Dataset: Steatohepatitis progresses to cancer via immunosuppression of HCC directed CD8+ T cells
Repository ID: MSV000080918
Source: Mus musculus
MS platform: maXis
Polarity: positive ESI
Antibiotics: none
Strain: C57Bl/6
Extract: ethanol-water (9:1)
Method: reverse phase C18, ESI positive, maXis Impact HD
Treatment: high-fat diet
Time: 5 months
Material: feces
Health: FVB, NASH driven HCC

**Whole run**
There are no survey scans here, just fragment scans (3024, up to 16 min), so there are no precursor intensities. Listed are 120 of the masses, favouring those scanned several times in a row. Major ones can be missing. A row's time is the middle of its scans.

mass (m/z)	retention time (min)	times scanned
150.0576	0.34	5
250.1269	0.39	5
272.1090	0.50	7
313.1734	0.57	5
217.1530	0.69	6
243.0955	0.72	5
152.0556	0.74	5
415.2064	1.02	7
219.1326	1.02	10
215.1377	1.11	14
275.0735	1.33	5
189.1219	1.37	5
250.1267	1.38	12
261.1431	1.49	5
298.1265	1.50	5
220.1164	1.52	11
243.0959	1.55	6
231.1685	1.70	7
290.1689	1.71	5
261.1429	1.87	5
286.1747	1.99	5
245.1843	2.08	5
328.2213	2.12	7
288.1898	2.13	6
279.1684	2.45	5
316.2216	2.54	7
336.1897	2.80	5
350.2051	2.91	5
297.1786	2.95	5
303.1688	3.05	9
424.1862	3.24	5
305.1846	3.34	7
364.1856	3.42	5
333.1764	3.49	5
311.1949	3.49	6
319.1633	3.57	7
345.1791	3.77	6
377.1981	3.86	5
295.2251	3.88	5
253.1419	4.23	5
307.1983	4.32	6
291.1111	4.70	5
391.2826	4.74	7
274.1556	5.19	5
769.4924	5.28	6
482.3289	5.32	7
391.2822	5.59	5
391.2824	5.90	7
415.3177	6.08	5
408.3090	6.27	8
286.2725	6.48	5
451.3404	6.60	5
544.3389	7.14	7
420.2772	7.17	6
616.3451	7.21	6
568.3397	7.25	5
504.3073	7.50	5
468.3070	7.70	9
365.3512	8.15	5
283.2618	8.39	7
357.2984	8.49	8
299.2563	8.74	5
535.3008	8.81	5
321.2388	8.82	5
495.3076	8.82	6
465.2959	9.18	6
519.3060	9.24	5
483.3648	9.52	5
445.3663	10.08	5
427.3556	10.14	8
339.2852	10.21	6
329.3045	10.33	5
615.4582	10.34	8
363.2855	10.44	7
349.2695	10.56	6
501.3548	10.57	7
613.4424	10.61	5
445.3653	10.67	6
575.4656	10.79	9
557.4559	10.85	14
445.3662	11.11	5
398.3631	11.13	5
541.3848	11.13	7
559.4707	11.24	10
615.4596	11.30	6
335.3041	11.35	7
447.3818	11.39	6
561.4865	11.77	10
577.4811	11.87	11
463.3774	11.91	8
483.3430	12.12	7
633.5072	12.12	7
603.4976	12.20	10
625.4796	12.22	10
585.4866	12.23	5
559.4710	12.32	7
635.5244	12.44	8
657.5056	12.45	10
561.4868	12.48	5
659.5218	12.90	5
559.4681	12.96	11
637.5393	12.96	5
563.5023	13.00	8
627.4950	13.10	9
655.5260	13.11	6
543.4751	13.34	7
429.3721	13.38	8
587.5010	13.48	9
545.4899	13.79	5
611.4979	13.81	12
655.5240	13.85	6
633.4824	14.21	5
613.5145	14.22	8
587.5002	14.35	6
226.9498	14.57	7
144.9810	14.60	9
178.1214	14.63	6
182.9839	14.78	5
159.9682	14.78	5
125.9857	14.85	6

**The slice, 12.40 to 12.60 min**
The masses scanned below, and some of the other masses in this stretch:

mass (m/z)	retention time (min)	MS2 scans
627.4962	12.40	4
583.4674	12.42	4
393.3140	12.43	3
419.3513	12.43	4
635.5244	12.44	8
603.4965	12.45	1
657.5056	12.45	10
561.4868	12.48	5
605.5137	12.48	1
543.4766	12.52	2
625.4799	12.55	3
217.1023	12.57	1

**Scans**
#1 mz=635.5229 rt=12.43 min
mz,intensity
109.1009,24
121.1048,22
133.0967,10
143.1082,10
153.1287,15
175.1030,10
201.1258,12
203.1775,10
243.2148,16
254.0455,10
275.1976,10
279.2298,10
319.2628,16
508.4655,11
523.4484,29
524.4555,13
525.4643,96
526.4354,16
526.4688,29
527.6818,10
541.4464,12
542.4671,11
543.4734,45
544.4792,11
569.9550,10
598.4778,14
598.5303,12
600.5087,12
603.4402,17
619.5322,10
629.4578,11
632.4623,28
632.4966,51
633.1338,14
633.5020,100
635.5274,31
Tentative composition C39H71O6+. This scan alone may not settle the call.

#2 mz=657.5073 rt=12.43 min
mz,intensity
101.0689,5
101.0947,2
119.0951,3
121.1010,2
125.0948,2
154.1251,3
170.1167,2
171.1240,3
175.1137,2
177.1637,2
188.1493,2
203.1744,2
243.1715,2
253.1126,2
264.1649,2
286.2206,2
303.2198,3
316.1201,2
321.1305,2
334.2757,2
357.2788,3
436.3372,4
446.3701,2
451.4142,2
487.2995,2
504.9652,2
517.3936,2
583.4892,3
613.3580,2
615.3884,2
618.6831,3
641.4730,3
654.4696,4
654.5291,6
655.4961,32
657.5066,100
Tentative composition C39H70NaO6+. This scan alone may not settle the call.

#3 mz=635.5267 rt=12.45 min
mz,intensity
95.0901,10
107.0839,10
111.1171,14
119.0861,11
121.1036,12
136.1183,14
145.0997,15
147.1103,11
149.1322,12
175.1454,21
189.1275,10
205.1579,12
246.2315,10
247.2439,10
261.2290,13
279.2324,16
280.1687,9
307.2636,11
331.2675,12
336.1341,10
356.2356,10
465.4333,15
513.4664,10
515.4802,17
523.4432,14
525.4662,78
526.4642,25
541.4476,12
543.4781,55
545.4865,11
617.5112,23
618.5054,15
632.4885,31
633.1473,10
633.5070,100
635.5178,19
Composition C39H71O6+; not identified further. This scan alone may not settle the call. Estimated probability 0.90.
Annotated peaks: 107.0839 = C8H11+; 111.1171 = C8H15+; 119.0861 = C9H11+; 145.0997 = C11H13+; 149.1322 = C11H17+; 189.1275 = C13H17O+; 205.1579 = C14H21O+; 279.2324 = C18H31O2+; 307.2636 = C20H35O2+; 513.4664 = C35H61O2+; 515.4802 = C35H63O2+; 525.4662 = C36H61O2+; 541.4476 = C32H61O6+; 543.4781 = C36H63O3+; 545.4865 = C36H65O3+; 617.5112 = C39H69O5+; 635.5178 = C39H71O6+ precursor

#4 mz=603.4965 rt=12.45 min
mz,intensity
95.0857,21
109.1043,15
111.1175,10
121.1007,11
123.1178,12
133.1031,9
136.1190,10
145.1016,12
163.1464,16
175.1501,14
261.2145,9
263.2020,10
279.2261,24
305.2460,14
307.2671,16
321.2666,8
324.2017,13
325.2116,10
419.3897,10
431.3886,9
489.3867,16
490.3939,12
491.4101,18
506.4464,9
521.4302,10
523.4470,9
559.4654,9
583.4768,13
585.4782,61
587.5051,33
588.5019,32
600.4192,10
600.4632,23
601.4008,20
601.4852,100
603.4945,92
Tentative composition C38H67O5+.

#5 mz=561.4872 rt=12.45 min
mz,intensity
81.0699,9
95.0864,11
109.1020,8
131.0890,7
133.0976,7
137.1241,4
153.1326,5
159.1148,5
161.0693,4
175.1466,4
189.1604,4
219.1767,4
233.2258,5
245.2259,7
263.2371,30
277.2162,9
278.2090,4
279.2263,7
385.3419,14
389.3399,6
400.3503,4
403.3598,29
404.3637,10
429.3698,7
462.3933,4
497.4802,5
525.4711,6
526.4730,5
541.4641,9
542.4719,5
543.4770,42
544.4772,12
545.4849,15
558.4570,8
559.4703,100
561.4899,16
Tentative composition C36H65O4+.

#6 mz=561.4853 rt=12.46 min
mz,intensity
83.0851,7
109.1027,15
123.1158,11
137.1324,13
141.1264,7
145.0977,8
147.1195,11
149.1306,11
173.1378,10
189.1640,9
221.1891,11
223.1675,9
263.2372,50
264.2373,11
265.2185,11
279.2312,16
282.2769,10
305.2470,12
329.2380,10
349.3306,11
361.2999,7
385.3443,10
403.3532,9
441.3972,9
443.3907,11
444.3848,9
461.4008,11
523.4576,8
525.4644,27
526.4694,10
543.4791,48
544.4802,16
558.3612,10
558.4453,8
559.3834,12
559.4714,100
Composition C36H65O4+; not identified further. Estimated probability 0.91.
Annotated peaks: 83.0851 = C6H11+; 123.1158 = C9H15+; 137.1324 = C10H17+; 141.1264 = C9H17O+; 149.1306 = C11H17+; 189.1640 = C14H21+; 221.1891 = C15H25O+; 223.1675 = C14H23O2+; 263.2372 = C18H31O+; 279.2312 = C18H31O2+; 305.2470 = C20H33O2+; 385.3443 = C27H45O+; 403.3532 = C27H47O2+; 461.4008 = C30H53O3+; 525.4644 = C36H61O2+; 543.4791 = C36H63O3+

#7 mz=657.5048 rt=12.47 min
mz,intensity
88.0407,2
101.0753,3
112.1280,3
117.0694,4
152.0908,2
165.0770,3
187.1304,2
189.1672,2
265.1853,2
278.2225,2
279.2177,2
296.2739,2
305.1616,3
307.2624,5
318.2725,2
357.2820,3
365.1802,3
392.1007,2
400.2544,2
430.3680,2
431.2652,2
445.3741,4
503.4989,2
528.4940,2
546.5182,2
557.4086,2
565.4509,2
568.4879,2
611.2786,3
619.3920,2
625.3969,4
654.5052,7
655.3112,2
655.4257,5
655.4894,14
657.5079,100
Tentative composition C39H70NaO6+. This scan alone may not settle the call.

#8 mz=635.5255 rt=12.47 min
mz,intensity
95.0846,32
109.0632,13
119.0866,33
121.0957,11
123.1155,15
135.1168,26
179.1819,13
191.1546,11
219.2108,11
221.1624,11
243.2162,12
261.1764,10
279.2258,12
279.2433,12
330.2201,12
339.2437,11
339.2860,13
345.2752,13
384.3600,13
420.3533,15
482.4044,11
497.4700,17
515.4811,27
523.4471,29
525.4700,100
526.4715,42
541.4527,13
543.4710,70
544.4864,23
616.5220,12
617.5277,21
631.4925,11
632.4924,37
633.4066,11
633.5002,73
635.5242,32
Tentative composition C39H71O6+. This scan alone may not settle the call.

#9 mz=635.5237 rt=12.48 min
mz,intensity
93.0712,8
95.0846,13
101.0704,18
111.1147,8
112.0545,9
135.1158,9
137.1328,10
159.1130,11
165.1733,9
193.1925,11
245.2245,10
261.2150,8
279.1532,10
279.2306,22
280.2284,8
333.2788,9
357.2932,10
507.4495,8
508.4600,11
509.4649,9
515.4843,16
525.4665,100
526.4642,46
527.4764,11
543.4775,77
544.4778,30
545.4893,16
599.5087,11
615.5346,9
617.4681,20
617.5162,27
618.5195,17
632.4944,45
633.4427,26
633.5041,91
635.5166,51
Tentative composition C39H71O6+. Estimated probability 0.87.
Annotated peaks: 95.0846 = C7H11+; 135.1158 = C10H15+; 137.1328 = C10H17+; 193.1925 = C14H25+; 245.2245 = C18H29+; 279.2306 = C18H31O2+; 333.2788 = C22H37O2+; 507.4495 = C36H59O+; 509.4649 = C36H61O+; 515.4843 = C35H63O2+; 525.4665 = C36H61O2+; 527.4764 = C36H63O2+; 543.4775 = C36H63O3+; 545.4893 = C36H65O3+; 617.5162 = C39H69O5+; 635.5166 = C39H71O6+ precursor

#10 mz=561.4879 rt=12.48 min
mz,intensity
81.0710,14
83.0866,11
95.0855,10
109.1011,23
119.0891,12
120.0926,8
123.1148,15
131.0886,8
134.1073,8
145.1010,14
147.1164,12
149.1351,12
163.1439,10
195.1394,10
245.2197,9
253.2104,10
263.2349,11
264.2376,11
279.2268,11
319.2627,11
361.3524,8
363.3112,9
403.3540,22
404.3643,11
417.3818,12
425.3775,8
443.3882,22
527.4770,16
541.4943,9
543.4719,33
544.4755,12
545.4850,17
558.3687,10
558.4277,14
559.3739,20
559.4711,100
Tentative composition C36H65O4+.

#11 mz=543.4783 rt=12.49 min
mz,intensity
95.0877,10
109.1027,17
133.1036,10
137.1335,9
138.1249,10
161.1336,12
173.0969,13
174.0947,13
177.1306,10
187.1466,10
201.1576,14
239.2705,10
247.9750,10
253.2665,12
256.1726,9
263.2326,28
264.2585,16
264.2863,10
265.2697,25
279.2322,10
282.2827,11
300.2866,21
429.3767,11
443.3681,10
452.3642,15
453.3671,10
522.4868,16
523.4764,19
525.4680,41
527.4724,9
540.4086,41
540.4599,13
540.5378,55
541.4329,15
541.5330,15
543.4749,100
Tentative composition C36H63O3+. Another ion of the same compound would help confirm this. Some main peaks are unassigned, so the spectrum may be mixed.

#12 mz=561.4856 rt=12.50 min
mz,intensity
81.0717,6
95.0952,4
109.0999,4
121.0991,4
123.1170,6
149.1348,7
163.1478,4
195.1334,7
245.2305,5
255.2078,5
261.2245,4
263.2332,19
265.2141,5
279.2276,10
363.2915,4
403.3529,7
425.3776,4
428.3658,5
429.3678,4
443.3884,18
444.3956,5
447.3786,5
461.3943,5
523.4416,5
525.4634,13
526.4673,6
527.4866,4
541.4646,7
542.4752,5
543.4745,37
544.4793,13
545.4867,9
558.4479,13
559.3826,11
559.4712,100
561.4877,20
Tentative composition C36H65O4+.

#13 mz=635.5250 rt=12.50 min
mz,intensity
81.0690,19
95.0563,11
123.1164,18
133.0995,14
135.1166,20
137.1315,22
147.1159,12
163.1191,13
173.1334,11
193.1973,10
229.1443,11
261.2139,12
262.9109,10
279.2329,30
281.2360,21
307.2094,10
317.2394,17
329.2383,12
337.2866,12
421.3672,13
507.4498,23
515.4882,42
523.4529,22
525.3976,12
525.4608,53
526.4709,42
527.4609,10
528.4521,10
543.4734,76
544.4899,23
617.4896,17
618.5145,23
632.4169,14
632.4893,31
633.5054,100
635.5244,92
Tentative composition C39H71O6+. This scan alone may not settle the call. Estimated probability 0.83.
Annotated peaks: 81.0690 = C6H9+; 123.1164 = C9H15+; 133.0995 = C10H13+; 135.1166 = C10H15+; 137.1315 = C10H17+; 147.1159 = C11H15+; 173.1334 = C13H17+; 229.1443 = C12H21O4+; 279.2329 = C18H31O2+; 307.2094 = C15H31O6+; 337.2866 = C25H37+; 421.3672 = C27H49O3+; 507.4498 = C36H59O+; 523.4529 = C36H59O2+; 525.4608 = C36H61O2+; 527.4609 = C32H63O5+; 543.4734 = C36H63O3+; 635.5244 = C39H71O6+ precursor

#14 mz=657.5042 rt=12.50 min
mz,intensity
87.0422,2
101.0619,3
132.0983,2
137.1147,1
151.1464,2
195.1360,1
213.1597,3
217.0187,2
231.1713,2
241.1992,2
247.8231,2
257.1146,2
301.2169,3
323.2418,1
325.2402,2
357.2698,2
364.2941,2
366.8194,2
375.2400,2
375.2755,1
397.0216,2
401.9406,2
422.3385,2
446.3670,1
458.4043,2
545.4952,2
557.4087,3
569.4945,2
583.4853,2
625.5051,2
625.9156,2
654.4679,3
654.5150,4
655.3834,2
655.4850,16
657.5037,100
Tentative composition C39H70NaO6+. This scan alone may not settle the call.

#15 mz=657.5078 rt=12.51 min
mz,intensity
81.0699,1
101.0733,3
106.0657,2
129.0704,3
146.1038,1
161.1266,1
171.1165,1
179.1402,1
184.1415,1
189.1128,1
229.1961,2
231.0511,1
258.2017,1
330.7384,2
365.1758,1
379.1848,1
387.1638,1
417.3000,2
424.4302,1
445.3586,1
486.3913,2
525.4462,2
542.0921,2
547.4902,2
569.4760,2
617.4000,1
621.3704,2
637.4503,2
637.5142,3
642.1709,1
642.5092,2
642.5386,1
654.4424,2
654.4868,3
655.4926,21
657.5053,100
Tentative composition C39H70NaO6+. This scan alone may not settle the call.

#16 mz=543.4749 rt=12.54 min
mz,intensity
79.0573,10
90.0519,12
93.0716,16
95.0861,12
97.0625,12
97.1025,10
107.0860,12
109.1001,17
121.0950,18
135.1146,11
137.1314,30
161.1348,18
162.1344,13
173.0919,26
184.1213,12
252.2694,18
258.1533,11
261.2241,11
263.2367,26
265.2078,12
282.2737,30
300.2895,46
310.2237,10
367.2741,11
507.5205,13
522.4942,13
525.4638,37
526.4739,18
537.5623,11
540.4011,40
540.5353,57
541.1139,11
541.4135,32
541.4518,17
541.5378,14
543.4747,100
Precursor loses H2O to 525.4638. Low-mass fragments fit 107.0860 C8H11+, 95.0861 C7H11+. Formula: undetermined. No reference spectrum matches.

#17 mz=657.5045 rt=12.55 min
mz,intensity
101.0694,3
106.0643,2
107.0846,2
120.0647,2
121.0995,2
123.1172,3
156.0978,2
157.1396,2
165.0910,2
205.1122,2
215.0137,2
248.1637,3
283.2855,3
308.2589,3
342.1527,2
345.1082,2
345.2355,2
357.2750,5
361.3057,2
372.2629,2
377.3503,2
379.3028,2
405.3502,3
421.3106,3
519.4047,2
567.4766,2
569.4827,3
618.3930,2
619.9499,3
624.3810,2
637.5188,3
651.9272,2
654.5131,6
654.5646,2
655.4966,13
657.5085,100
Tentative composition C39H70NaO6+. This scan alone may not settle the call.

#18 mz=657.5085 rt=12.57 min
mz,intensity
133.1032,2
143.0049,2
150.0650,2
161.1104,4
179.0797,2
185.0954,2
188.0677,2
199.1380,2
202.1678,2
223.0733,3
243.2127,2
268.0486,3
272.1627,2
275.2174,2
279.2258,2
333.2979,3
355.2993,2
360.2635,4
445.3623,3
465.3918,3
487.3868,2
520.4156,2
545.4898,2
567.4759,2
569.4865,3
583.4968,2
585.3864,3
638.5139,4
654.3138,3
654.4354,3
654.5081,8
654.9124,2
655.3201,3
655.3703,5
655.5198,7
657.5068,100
Tentative composition C39H70NaO6+. Another ion of the same compound would help confirm this.

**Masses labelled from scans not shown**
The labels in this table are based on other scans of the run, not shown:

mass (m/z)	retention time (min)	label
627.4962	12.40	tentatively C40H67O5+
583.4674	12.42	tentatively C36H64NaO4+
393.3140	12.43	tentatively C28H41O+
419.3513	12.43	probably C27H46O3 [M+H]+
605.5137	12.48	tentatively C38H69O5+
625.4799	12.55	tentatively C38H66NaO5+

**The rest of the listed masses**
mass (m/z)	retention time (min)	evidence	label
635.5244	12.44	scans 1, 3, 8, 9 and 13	tentatively C39H71O6+
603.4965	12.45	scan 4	tentatively C38H67O5+
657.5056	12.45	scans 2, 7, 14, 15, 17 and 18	tentatively C39H70NaO6+
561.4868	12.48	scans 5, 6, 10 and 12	tentatively C36H65O4+
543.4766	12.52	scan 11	tentatively C36H63O3+ (the spectrum may be mixed)
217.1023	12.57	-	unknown